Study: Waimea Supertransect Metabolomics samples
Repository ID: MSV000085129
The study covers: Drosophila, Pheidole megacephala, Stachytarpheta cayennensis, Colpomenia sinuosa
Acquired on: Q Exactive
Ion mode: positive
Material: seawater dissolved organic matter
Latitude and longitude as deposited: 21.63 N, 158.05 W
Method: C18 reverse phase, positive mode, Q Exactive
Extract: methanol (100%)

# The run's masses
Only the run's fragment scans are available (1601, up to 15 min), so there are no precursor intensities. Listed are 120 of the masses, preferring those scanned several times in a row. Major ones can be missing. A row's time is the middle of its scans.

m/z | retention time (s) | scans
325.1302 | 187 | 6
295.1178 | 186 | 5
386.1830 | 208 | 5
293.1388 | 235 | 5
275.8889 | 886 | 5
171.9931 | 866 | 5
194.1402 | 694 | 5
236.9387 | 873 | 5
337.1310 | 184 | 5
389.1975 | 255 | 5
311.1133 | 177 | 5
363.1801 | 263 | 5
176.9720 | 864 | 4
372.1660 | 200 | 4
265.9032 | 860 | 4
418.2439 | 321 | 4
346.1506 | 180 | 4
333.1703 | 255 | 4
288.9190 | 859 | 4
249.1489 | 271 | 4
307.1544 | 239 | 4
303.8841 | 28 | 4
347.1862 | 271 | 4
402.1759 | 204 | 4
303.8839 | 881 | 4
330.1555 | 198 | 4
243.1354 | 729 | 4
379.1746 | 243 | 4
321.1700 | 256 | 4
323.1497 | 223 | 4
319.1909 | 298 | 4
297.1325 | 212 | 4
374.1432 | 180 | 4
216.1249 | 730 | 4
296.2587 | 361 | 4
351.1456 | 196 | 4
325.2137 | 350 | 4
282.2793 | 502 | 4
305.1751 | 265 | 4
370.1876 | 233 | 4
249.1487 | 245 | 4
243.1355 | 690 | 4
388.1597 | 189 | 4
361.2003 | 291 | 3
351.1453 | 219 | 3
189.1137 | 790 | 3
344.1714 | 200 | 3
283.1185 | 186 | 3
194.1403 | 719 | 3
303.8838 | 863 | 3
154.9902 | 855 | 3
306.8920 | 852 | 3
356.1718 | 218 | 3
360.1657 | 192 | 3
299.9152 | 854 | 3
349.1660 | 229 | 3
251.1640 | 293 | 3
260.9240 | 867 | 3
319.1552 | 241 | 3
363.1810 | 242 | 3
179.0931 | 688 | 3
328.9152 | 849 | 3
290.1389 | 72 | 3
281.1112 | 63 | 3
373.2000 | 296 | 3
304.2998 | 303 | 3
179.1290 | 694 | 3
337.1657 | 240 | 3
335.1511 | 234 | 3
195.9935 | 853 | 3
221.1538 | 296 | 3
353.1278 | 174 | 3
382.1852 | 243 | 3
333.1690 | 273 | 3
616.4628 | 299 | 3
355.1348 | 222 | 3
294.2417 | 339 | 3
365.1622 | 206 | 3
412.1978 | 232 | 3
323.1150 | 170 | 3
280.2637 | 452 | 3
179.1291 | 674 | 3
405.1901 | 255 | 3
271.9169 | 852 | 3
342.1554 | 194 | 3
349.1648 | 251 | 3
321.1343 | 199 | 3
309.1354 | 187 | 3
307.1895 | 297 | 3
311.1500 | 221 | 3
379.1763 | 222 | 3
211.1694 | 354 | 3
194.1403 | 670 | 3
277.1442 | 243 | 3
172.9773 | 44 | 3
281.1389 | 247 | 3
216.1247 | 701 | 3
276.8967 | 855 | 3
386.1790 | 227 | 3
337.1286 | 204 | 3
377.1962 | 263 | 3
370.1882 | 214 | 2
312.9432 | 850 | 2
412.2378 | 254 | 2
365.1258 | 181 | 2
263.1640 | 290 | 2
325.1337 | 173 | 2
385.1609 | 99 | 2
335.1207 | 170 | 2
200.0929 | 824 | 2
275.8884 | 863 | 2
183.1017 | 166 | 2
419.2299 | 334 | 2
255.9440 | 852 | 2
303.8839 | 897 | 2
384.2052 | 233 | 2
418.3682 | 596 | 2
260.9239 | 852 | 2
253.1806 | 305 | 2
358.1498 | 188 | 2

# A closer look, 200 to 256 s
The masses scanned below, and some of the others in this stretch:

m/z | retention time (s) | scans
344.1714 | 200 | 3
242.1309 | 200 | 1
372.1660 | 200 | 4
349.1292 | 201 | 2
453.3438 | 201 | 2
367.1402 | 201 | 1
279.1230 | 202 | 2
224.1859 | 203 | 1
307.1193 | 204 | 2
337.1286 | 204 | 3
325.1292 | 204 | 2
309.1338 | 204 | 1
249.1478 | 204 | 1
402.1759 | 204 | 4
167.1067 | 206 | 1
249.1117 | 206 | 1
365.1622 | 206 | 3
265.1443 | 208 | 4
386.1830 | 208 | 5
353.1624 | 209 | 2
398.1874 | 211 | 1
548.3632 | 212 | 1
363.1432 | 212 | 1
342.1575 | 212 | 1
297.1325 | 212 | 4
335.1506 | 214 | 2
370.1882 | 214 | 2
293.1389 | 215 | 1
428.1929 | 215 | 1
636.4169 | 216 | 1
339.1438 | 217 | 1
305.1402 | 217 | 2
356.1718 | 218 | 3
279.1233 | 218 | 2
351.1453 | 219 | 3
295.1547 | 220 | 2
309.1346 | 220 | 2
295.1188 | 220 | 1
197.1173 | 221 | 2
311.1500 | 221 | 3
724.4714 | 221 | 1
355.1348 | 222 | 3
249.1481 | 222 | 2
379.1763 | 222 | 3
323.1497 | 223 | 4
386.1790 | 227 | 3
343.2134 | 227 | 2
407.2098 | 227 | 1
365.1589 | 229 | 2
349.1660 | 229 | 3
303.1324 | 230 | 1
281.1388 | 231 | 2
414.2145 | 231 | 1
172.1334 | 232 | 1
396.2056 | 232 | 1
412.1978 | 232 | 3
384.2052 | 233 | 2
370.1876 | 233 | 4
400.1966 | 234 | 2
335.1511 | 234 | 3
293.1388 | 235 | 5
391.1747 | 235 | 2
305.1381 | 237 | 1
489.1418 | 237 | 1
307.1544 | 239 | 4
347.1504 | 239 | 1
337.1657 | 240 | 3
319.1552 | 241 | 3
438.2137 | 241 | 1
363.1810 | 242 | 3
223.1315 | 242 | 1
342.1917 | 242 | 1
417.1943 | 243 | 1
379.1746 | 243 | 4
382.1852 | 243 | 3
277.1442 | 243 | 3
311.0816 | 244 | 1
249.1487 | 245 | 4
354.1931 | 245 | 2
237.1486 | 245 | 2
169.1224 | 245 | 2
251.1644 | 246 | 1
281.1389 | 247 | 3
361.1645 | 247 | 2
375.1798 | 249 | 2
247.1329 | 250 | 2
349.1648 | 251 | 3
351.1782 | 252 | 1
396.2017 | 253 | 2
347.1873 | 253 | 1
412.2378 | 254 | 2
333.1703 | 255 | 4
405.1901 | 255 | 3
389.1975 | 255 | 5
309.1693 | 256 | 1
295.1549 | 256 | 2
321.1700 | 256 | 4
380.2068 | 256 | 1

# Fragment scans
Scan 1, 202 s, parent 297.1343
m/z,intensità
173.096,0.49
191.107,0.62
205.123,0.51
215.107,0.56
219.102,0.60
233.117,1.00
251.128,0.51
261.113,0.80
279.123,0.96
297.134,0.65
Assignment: Composition C15H21O6+; not identified further.
Assigned peaks: 297.134: precursor; 279.123: C15H19O5+ (loss of H2O); 261.113: C15H17O4+ (loss of 2 H2O); 251.128: C14H19O4+ (loss of CH2O2); 233.117: C14H17O3+ (loss of CH2O2 + H2O); 219.102: C13H15O3+ (loss of C2H6O3); 215.107: C14H15O2+; 205.123: C13H17O2+ (loss of C2H4O4); 191.107: C12H15O2+ (loss of C3H6O4); 173.096: C12H13O+ (loss of C3H8O5)

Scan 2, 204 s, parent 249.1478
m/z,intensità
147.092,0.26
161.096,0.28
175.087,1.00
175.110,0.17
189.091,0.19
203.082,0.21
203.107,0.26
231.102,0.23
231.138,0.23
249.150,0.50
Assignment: Ion formula probably C15H21O3+.
Assigned peaks: 249.150: precursor; 231.138: C15H19O2+ (loss of H2O); 203.107: C13H15O2+ (loss of C2H6O); 189.091: C12H13O2+ (loss of C3H8O); 161.096: C11H13O+ (loss of C4H8O2)
Candidates for C15H20O3 [M+H]+, with the chance of each: parthenolide, C=C1C(=O)OC2C1CCC(C)=CCCC1(C)OC21 0.10; none of these 0.90

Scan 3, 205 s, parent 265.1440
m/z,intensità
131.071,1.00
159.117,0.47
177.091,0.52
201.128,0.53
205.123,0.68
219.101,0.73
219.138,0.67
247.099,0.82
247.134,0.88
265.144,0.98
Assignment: Composition C15H21O4+; not identified further.
Assigned peaks: 265.144: precursor; 247.134: C15H19O3+ (loss of H2O); 219.101: C13H15O3+ (loss of C2H6O); 205.123: C13H17O2+ (loss of C2H4O2); 201.128: C14H17O+ (loss of CH2O2 + H2O); 177.091: C11H13O2+ (loss of C4H8O2); 159.117: C12H15+ (loss of C3H6O4); 131.071: C6H11O3+ (loss of C9H10O)

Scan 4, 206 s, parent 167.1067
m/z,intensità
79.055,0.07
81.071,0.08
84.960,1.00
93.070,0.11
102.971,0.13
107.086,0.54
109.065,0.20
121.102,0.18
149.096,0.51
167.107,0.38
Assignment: Composition C10H15O2+; not identified further.
Assigned peaks: 167.107: precursor; 149.096: C10H13O+ (loss of H2O); 121.102: C9H13+ (loss of CH2O2); 109.065: C7H9O+ (loss of C3H6O); 107.086: C8H11+ (loss of C2H4O2); 93.070: C7H9+ (loss of C3H6O2); 81.071: C6H9+ (loss of C4H6O2); 79.055: C6H7+ (loss of C4H8O2)

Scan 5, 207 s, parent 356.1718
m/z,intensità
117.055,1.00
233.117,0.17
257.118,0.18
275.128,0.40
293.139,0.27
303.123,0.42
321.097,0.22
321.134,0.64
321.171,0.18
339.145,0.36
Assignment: C17H26NO7+; most likely C17H22O7 as [M+NH4]+. No structure assigned.
Assigned peaks: 339.145: C17H23O7+ (loss of NH3); 321.134: C17H21O6+ (loss of H2O + NH3); 303.123: C17H19O5+ (loss of 2 H2O + NH3); 293.139: C16H21O5+ (loss of CH5NO2); 275.128: C16H19O4+; 257.118: C16H17O3+; 233.117: C14H17O3+ (loss of C3H9NO4); 117.055: C5H9O3+

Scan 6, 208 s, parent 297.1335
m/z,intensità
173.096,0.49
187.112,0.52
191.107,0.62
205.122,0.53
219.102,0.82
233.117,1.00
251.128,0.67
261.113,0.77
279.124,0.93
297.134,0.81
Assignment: C15H21O6+; most likely C15H20O6 as [M+H]+. No structure assigned.
Assigned peaks: 297.134: precursor; 279.124: C15H19O5+ (loss of H2O); 261.113: C15H17O4+ (loss of 2 H2O); 251.128: C14H19O4+ (loss of CH2O2); 233.117: C14H17O3+ (loss of CH2O2 + H2O); 219.102: C13H15O3+ (loss of C2H6O3); 205.122: C13H17O2+ (loss of C2H4O4); 191.107: C12H15O2+ (loss of C3H6O4); 187.112: C13H15O+ (loss of C2H6O5); 173.096: C12H13O+ (loss of C3H8O5)

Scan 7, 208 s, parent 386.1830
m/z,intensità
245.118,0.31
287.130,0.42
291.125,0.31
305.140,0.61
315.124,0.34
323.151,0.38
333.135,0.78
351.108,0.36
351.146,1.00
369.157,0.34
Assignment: C18H28NO8+; most likely C18H24O8 as [M+NH4]+. No structure assigned.
Assigned peaks: 369.157: C18H25O8+ (loss of NH3); 351.146: C18H23O7+ (loss of H2O + NH3); 333.135: C18H21O6+ (loss of 2 H2O + NH3); 323.151: C17H23O6+ (loss of CH5NO2); 315.124: C18H19O5+; 305.140: C17H21O5+; 291.125: C16H19O5+; 287.130: C17H19O4+; 245.118: C15H17O3+

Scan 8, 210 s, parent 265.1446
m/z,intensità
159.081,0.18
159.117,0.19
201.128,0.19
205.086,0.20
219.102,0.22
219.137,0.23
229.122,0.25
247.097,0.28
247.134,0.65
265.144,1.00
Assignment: Composition C15H21O4+; not identified further.
Assigned peaks: 265.144: precursor; 247.134: C15H19O3+ (loss of H2O); 219.102: C13H15O3+ (loss of C2H6O); 205.086: C12H13O3+ (loss of C3H8O); 201.128: C14H17O+ (loss of CH2O2 + H2O); 159.117: C12H15+ (loss of C3H6O4); 159.081: C11H11O+ (loss of C4H10O3)

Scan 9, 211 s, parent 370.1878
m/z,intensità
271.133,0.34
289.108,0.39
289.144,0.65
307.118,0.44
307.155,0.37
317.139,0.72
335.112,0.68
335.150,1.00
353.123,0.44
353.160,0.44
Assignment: C18H28NO7+; most likely C18H24O7 as [M+NH4]+. No structure assigned.
Assigned peaks: 353.160: C18H25O7+ (loss of NH3); 335.150: C18H23O6+ (loss of H2O + NH3); 317.139: C18H21O5+ (loss of 2 H2O + NH3); 307.155: C17H23O5+ (loss of CH5NO2); 307.118: C16H19O6+; 289.144: C17H21O4+; 289.108: C16H17O5+; 271.133: C17H19O3+

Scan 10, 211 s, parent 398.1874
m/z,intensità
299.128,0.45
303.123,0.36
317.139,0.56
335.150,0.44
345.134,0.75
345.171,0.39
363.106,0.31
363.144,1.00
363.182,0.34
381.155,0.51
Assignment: No confident formula. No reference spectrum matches.

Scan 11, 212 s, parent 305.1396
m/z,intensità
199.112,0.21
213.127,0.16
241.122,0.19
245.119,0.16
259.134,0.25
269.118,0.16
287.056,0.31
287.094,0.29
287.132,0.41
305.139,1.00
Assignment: Composition C17H21O5+; not identified further.
Assigned peaks: 305.139: precursor; 269.118: C17H17O3+ (loss of 2 H2O); 259.134: C16H19O3+ (loss of CH2O2); 199.112: C14H15O+ (loss of C3H6O4)

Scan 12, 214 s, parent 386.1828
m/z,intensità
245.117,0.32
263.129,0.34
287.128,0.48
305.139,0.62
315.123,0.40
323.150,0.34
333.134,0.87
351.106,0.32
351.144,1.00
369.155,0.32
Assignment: C18H28NO8+; most likely C18H24O8 as [M+NH4]+. No structure assigned.
Assigned peaks: 369.155: C18H25O8+ (loss of NH3); 351.144: C18H23O7+ (loss of H2O + NH3); 333.134: C18H21O6+ (loss of 2 H2O + NH3); 323.150: C17H23O6+ (loss of CH5NO2); 315.123: C18H19O5+; 305.139: C17H21O5+; 287.128: C17H19O4+; 263.129: C15H19O4+ (loss of C3H9NO4); 245.117: C15H17O3+

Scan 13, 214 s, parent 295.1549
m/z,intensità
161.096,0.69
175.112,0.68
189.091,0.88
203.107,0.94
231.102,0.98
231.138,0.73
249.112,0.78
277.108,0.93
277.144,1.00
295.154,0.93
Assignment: Composition C16H23O5+; not identified further.
Assigned peaks: 295.154: precursor; 277.144: C16H21O4+ (loss of H2O); 249.112: C14H17O4+ (loss of C2H6O); 231.102: C14H15O3+; 203.107: C13H15O2+ (loss of C3H8O3); 189.091: C12H13O2+ (loss of C4H10O3); 175.112: C12H15O+ (loss of C4H8O4); 161.096: C11H13O+ (loss of C5H10O4)

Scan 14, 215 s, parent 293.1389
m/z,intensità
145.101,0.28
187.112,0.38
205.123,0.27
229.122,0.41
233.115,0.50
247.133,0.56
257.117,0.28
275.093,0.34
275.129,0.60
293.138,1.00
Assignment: Composition C16H21O5+; not identified further.
Assigned peaks: 293.138: precursor; 275.129: C16H19O4+ (loss of H2O); 257.117: C16H17O3+ (loss of 2 H2O); 247.133: C15H19O3+ (loss of CH2O2); 229.122: C15H17O2+ (loss of CH2O2 + H2O); 205.123: C13H17O2+ (loss of C3H4O3); 187.112: C13H15O+ (loss of C3H6O4); 145.101: C11H13+ (loss of C5H8O5)

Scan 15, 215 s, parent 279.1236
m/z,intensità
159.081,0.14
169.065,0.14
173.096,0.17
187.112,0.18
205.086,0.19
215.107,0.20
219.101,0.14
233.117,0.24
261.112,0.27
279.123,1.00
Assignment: Composition C15H19O5+; not identified further.
Assigned peaks: 279.123: precursor; 261.112: C15H17O4+ (loss of H2O); 219.101: C13H15O3+ (loss of C2H4O2); 215.107: C14H15O2+ (loss of CH2O2 + H2O); 205.086: C12H13O3+ (loss of C3H6O2); 187.112: C13H15O+ (loss of C2H4O4); 173.096: C12H13O+ (loss of C3H6O4); 169.065: C12H9O+; 159.081: C11H11O+ (loss of C4H8O4)

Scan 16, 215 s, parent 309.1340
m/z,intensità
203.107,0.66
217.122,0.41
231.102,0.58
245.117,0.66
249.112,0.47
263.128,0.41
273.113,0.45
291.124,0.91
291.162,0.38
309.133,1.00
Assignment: Composition C16H21O6+; not identified further.
Assigned peaks: 309.133: precursor; 291.124: C16H19O5+ (loss of H2O); 273.113: C16H17O4+ (loss of 2 H2O); 263.128: C15H19O4+ (loss of CH2O2); 249.112: C14H17O4+ (loss of C2H4O2); 245.117: C15H17O3+ (loss of CH2O2 + H2O); 231.102: C14H15O3+ (loss of C2H6O3); 217.122: C14H17O2+ (loss of C2H4O4); 203.107: C13H15O2+ (loss of C3H6O4)

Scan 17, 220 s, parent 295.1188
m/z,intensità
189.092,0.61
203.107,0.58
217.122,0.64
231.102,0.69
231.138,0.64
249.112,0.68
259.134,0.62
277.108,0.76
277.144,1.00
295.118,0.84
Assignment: C15H19O6+; most likely C15H18O6 as [M+H]+. No structure assigned.
Assigned peaks: 295.118: precursor; 277.108: C15H17O5+ (loss of H2O); 249.112: C14H17O4+ (loss of CH2O2); 231.102: C14H15O3+ (loss of CH2O2 + H2O); 217.122: C14H17O2+ (loss of CH2O4); 203.107: C13H15O2+ (loss of C2H4O4); 189.092: C12H13O2+ (loss of C3H6O4)

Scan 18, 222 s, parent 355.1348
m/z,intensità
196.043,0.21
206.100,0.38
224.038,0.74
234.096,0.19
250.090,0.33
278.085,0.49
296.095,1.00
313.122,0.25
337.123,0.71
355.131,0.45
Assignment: No confident formula. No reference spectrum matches.

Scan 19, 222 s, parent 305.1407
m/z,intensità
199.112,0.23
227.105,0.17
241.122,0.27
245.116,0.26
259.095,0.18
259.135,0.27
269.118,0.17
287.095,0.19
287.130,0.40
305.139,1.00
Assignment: Precursor loses CH2O2 to 259.135. No confident formula. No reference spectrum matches.

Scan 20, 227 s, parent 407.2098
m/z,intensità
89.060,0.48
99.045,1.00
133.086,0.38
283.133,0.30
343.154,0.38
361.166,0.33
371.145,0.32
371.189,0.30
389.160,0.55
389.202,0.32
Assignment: Precursor loses 2 H2O to 371.189. Fragments with one fitting formula: 133.086 C6H13O3+, 99.045 C5H7O2+, 89.060 C4H9O2+. Possible markers: 133.086 (polyethylene glycol unit), 89.060 (polyethylene glycol unit). No confident formula. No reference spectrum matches.

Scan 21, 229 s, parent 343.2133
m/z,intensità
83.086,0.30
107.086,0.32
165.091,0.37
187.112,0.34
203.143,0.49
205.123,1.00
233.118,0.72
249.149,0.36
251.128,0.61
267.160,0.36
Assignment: Ion formula probably C18H31O6+.
Assigned peaks: 267.160: C15H23O4+ (loss of C3H8O2); 249.149: C15H21O3+; 187.112: C13H15O+; 165.091: C10H13O2+ (loss of C8H18O4); 107.086: C8H11+; 83.086: C6H11+

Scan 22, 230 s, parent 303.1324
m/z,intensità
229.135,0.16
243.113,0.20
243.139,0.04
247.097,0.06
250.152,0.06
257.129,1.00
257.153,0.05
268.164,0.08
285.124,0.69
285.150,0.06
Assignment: Precursor loses H2O to 285.124, C2H4O2 to 243.113. No confident formula. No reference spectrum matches.

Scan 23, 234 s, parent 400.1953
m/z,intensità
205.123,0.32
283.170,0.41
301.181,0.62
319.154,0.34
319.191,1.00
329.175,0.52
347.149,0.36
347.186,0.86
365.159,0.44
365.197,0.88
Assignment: C19H30NO8+; most likely C19H26O8 as [M+NH4]+. No structure assigned.

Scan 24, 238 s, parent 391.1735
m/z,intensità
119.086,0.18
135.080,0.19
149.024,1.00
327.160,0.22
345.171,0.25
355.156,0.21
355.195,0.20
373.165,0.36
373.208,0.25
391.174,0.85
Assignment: Reads as calcium adduct ion (CaC16H33NO5S+).

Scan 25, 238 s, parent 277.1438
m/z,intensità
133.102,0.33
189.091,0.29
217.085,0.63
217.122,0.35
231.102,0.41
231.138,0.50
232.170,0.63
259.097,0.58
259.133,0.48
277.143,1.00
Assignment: Composition C16H21O4+; not identified further.
Assigned peaks: 277.143: precursor; 259.133: C16H19O3+ (loss of H2O); 231.138: C15H19O2+ (loss of CH2O2); 231.102: C14H15O3+ (loss of C2H6O); 189.091: C12H13O2+ (loss of C4H8O2); 133.102: C10H13+ (loss of C6H8O4)

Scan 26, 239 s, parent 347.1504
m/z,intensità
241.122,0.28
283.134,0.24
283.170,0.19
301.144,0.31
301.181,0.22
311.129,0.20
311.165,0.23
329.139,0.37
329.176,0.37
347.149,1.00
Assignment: C19H23O6+; most likely C19H22O6 as [M+H]+. No structure assigned.
Assigned peaks: 347.149: precursor; 329.139: C19H21O5+ (loss of H2O); 311.129: C19H19O4+ (loss of 2 H2O); 301.144: C18H21O4+ (loss of CH2O2); 283.134: C18H19O3+ (loss of CH2O2 + H2O)
Candidates for C19H22O6 [M+H]+, with the chance of each: Gibberellic acid, C=C1CC23CC1(O)CCC2C12C=CC(O)C(C)(C(=O)O1)C2C3C(=O)O 0.16; Ponalactone A, CC(C)C1OC(=O)C=C2C1=CC1OC(=O)C3(C)C(O)C4OC4C2(C)C13 0.06; none of these 0.78

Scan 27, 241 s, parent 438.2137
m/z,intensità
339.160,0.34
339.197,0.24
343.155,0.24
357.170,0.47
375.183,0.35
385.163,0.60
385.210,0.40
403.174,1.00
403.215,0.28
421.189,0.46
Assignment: Precursor loses NH3 to 421.189. No confident formula. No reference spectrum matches.

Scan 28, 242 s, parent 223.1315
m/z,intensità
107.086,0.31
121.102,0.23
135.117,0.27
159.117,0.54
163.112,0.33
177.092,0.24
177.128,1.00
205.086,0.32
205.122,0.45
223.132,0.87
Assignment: Precursor loses H2O to 205.122, CH2O2 to 177.128, C2H4O2 to 163.112, CH2O2 + H2O to 159.117. Fragments with one fitting formula: 159.117 C12H15+, 135.117 C10H15+, 121.102 C9H13+, 107.086 C8H11+. No confident formula. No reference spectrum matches.

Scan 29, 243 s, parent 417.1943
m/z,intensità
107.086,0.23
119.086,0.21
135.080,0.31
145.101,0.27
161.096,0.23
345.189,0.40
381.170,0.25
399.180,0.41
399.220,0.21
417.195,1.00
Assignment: C19H30NO9+; most likely C19H26O9 as [M+NH4]+. No structure assigned. The selected precursor is its M+1 isotope peak.

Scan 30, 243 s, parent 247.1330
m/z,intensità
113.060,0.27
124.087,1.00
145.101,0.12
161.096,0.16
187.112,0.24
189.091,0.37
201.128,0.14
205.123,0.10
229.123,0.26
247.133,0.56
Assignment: Composition C15H19O3+; not identified further.
Assigned peaks: 247.133: precursor; 229.123: C15H17O2+ (loss of H2O); 205.123: C13H17O2+ (loss of C2H2O); 201.128: C14H17O+ (loss of CH2O2); 189.091: C12H13O2+ (loss of C3H6O); 187.112: C13H15O+ (loss of C2H4O2); 161.096: C11H13O+ (loss of C4H6O2); 145.101: C11H13+ (loss of C4H6O3); 113.060: C6H9O2+ (loss of C9H10O)

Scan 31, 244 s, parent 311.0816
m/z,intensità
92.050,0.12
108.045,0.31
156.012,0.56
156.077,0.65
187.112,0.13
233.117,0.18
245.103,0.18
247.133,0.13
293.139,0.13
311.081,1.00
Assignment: Tentatively Sulfadimethoxine, COc1cc(NS(=O)(=O)c2ccc(N)cc2)nc(OC)n1 (C12H14N4O4S, [M+H]+).
Assigned peaks: 311.081: precursor; 233.117: C12H15N3O2+•; 156.077: C6H10N3O2+ (loss of C6H5NO2S); 156.012: C6H6NO2S+ (loss of C6H9N3O2); 108.045: C6H6NO+; 92.050: C6H6N+
Candidates for C12H14N4O4S [M+H]+, with the chance of each: Sulfadimethoxine, COc1cc(NS(=O)(=O)c2ccc(N)cc2)nc(OC)n1 0.57; Sulfadoxine, COc1ncnc(NS(=O)(=O)c2ccc(N)cc2)c1OC 0.17; sulphamoprine, COc1cc(OC)nc(NS(=O)(=O)c2ccc(N)cc2)n1 0.08; none of these 0.18

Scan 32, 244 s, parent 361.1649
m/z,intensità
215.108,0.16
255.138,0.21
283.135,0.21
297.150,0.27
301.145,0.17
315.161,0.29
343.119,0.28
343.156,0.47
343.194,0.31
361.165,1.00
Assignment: C20H25O6+; most likely C20H24O6 as [M+H]+. No structure assigned.
Assigned peaks: 361.165: precursor; 343.156: C20H23O5+ (loss of H2O); 315.161: C19H23O4+ (loss of CH2O2); 301.145: C18H21O4+ (loss of C2H4O2); 297.150: C19H21O3+ (loss of CH2O2 + H2O); 283.135: C18H19O3+ (loss of C2H6O3); 255.138: C17H19O2+ (loss of C3H6O4); 215.108: C14H15O2+ (loss of C6H10O4)

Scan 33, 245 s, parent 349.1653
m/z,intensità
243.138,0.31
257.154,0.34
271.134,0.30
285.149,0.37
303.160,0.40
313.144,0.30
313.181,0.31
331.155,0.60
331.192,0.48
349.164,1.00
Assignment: C19H25O6+; most likely C19H24O6 as [M+H]+. No structure assigned.
Assigned peaks: 349.164: precursor; 331.155: C19H23O5+ (loss of H2O); 313.144: C19H21O4+ (loss of 2 H2O); 303.160: C18H23O4+ (loss of CH2O2); 285.149: C18H21O3+ (loss of CH2O2 + H2O); 271.134: C17H19O3+ (loss of C2H6O3); 257.154: C17H21O2+ (loss of C2H4O4); 243.138: C16H19O2+ (loss of C3H6O4)

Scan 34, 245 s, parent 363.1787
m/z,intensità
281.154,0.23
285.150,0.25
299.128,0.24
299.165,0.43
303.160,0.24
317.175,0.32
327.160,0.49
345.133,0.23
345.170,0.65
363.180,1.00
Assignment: C20H27O6+; most likely C20H26O6 as [M+H]+. No structure assigned.
Assigned peaks: 363.180: precursor; 345.170: C20H25O5+ (loss of H2O); 327.160: C20H23O4+ (loss of 2 H2O); 317.175: C19H25O4+ (loss of CH2O2); 303.160: C18H23O4+ (loss of C2H4O2); 299.165: C19H23O3+ (loss of CH2O2 + H2O); 299.128: C18H19O4+; 285.150: C18H21O3+ (loss of C2H6O3); 281.154: C19H21O2+

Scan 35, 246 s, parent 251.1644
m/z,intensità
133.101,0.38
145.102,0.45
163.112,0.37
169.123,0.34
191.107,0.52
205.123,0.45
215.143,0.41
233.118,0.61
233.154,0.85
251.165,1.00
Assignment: C15H23O3+; most likely C15H22O3 as [M+H]+. No structure assigned.
Assigned peaks: 251.165: precursor; 233.154: C15H21O2+ (loss of H2O); 215.143: C15H19O+ (loss of 2 H2O); 205.123: C13H17O2+ (loss of C2H6O); 191.107: C12H15O2+ (loss of C3H8O); 169.123: C10H17O2+ (loss of C5H6O); 163.112: C11H15O+ (loss of C4H8O2); 145.102: C11H13+ (loss of C4H10O3); 133.101: C10H13+ (loss of C5H10O3)

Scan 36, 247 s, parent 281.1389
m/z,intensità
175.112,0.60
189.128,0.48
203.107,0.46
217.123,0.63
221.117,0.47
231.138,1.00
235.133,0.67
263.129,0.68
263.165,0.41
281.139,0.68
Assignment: Composition C15H21O5+; not identified further.
Assigned peaks: 281.139: precursor; 263.129: C15H19O4+ (loss of H2O); 235.133: C14H19O3+ (loss of CH2O2); 217.123: C14H17O2+ (loss of CH2O2 + H2O); 203.107: C13H15O2+ (loss of C2H6O3); 189.128: C13H17O+ (loss of C2H4O4); 175.112: C12H15O+ (loss of C3H6O4)

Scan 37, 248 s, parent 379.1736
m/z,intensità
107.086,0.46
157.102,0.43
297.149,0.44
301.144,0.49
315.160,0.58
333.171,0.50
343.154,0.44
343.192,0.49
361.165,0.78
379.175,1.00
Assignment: Ion formula probably C20H27O7+. A better scan would help confirm this.
Assigned peaks: 379.175: precursor; 361.165: C20H25O6+ (loss of H2O); 343.154: C20H23O5+ (loss of 2 H2O); 333.171: C19H25O5+ (loss of CH2O2); 315.160: C19H23O4+ (loss of CH2O2 + H2O); 301.144: C18H21O4+ (loss of C2H6O3); 297.149: C19H21O3+; 157.102: C12H13+; 107.086: C8H11+

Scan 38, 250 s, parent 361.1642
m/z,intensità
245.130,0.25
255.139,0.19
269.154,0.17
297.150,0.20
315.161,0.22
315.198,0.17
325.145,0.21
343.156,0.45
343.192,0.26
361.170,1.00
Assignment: Precursor loses CH2O2 to 315.161. No confident formula. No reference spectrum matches.

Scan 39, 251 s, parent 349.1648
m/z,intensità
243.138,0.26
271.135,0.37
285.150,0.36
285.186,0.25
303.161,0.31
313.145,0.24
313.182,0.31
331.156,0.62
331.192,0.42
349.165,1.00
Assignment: C19H25O6+; most likely C19H24O6 as [M+H]+. No structure assigned.
Assigned peaks: 349.165: precursor; 331.156: C19H23O5+ (loss of H2O); 313.145: C19H21O4+ (loss of 2 H2O); 303.161: C18H23O4+ (loss of CH2O2); 285.150: C18H21O3+ (loss of CH2O2 + H2O); 271.135: C17H19O3+ (loss of C2H6O3); 243.138: C16H19O2+ (loss of C3H6O4)

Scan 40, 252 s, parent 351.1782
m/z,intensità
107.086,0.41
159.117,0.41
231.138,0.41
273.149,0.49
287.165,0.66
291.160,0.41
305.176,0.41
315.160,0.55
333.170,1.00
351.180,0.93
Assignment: C19H27O6+; most likely C19H26O6 as [M+H]+. No structure assigned.
Assigned peaks: 351.180: precursor; 333.170: C19H25O5+ (loss of H2O); 315.160: C19H23O4+ (loss of 2 H2O); 305.176: C18H25O4+ (loss of CH2O2); 291.160: C17H23O4+ (loss of C2H4O2); 287.165: C18H23O3+ (loss of CH2O2 + H2O); 273.149: C17H21O3+ (loss of C2H6O3); 159.117: C12H15+ (loss of C7H12O6); 107.086: C8H11+

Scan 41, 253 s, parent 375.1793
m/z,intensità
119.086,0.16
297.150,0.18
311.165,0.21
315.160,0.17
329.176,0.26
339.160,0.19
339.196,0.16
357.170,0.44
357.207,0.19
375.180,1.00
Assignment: Ion formula probably C21H27O6+.
Assigned peaks: 375.180: precursor; 357.170: C21H25O5+ (loss of H2O); 339.160: C21H23O4+ (loss of 2 H2O); 329.176: C20H25O4+ (loss of CH2O2); 315.160: C19H23O4+ (loss of C2H4O2); 311.165: C20H23O3+ (loss of CH2O2 + H2O); 297.150: C19H21O3+ (loss of C2H6O3); 119.086: C9H11+

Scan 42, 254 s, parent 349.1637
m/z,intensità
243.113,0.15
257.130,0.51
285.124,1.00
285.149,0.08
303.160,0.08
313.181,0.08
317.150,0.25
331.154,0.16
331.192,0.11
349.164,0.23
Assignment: Ion formula probably C19H25O6+. Much of the strong signal is not assigned to this ion.

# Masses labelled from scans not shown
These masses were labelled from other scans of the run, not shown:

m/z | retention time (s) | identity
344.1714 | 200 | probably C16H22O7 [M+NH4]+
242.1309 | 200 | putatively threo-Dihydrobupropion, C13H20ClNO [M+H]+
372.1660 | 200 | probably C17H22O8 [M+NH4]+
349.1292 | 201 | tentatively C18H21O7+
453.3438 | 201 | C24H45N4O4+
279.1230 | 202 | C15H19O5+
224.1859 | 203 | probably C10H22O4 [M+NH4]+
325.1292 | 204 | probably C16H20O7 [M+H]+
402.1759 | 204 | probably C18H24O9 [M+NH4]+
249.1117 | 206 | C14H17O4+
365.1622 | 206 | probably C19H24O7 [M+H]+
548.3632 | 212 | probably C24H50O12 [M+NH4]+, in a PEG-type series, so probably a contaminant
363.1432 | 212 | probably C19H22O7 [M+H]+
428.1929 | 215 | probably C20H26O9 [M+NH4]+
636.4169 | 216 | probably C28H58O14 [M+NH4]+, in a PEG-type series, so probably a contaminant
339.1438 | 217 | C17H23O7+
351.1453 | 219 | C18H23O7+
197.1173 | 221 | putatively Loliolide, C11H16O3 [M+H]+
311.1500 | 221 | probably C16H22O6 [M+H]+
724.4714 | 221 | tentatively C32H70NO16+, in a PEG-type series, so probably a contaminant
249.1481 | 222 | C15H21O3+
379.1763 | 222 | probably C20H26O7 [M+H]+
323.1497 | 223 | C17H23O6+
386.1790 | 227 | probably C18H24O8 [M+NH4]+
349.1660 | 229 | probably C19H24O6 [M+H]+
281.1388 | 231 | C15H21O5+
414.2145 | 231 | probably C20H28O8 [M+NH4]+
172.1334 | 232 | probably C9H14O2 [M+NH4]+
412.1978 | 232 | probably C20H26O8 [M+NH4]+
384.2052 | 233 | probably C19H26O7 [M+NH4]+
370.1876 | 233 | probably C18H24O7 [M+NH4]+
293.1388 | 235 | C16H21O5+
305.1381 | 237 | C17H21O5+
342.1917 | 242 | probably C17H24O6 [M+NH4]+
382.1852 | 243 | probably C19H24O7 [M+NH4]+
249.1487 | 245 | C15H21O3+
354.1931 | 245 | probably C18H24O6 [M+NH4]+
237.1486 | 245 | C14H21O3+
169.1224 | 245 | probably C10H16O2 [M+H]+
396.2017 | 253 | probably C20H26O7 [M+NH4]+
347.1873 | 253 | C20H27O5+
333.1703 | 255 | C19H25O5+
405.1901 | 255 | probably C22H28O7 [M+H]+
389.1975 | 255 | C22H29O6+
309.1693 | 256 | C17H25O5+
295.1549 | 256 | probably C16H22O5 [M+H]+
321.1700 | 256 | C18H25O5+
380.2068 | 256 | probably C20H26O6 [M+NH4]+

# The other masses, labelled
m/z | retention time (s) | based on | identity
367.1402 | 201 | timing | probably [M+H-H2O]+ of the molecule that gives 402.1759 (C18H24O9)
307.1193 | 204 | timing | probably [M+H-H2O]+ of the molecule that gives 325.1292 (C16H20O7)
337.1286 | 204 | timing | probably [M+H-H2O]+ of the molecule that gives 372.1660 (C17H22O8)
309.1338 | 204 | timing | probably [M+H-H2O]+ of the molecule that gives 344.1714 (C16H22O7)
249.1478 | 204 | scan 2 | tentatively C15H21O3+
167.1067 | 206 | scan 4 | C10H15O2+
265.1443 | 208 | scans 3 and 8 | C15H21O4+
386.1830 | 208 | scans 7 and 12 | probably C18H24O8 [M+NH4]+
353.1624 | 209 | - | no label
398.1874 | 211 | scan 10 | no label
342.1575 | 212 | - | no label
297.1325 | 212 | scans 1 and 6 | probably C15H20O6 [M+H]+
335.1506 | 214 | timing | probably [M+H-H2O]+ of the molecule that gives 370.1882 (C18H24O7)
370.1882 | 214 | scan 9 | probably C18H24O7 [M+NH4]+
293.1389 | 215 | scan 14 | C16H21O5+
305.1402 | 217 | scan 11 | C17H21O5+
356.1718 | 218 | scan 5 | probably C17H22O7 [M+NH4]+
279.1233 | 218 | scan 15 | C15H19O5+
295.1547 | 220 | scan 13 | C16H23O5+
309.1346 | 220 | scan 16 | C16H21O6+
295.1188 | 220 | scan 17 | probably C15H18O6 [M+H]+
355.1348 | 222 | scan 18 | no label
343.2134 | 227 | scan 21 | tentatively C18H31O6+
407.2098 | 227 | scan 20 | no label
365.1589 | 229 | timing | probably [M+H-H2O]+ of the molecule that gives 400.1966 (C19H26O8)
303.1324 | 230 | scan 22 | no label
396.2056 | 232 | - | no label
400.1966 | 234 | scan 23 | probably C19H26O8 [M+NH4]+
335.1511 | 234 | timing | probably [M+H-H2O]+ of the molecule that gives 370.1876 (C18H24O7)
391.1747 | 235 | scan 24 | probably a calcium adduct ion
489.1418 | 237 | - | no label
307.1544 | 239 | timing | probably [M+H-H2O]+ of the molecule that gives 342.1917 (C17H24O6)
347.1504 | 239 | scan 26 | probably C19H22O6 [M+H]+
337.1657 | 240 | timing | probably [M+H]+ of the molecule that gives 354.1931 (C18H24O6)
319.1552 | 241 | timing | probably [M+H-H2O]+ of the molecule that gives 354.1931 (C18H24O6)
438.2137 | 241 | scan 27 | no label
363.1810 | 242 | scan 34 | probably C20H26O6 [M+H]+
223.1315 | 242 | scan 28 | no label
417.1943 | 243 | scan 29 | perhaps an isotope peak of C19H30NO9+
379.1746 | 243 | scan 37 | tentatively C20H27O7+
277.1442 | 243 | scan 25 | C16H21O4+
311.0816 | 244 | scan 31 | tentatively Sulfadimethoxine, C12H14N4O4S [M+H]+, often an added standard
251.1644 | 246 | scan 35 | probably C15H22O3 [M+H]+
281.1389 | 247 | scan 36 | C15H21O5+
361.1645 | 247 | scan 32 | probably C20H24O6 [M+H]+
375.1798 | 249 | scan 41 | tentatively C21H27O6+
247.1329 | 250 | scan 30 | C15H19O3+
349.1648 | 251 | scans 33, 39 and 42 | probably C19H24O6 [M+H]+
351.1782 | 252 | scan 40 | probably C19H26O6 [M+H]+
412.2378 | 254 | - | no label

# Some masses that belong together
- At 200 s, 2 masses probably come from one molecule, C16H22O7: 344.1714 [M+NH4]+ and 309.1338 [M+H-H2O]+.
- At 200 s, 2 masses probably come from one molecule, C17H22O8: 372.1660 [M+NH4]+ and 337.1286 [M+H-H2O]+.
- At 204 s, 2 masses probably come from one molecule, C16H20O7: 325.1292 [M+H]+ and 307.1193 [M+H-H2O]+.
- At 204 s, 2 masses probably come from one molecule, C18H24O9: 402.1759 [M+NH4]+ and 367.1402 [M+H-H2O]+.
- At 214 s, 2 masses probably come from one molecule, C18H24O7: 370.1882 [M+NH4]+ and 335.1506 [M+H-H2O]+.
- At 233 s, 2 masses probably come from one molecule, C18H24O7: 370.1876 [M+NH4]+ and 335.1511 [M+H-H2O]+.
- At 234 s, 2 masses probably come from one molecule, C19H26O8: 400.1966 [M+NH4]+ and 365.1589 [M+H-H2O]+.
- At 242 s, 2 masses probably come from one molecule, C17H24O6: 342.1917 [M+NH4]+ and 307.1544 [M+H-H2O]+.
- At 245 s, 3 masses probably come from one molecule, C18H24O6: 354.1931 [M+NH4]+, 337.1657 [M+H]+ and 319.1552 [M+H-H2O]+.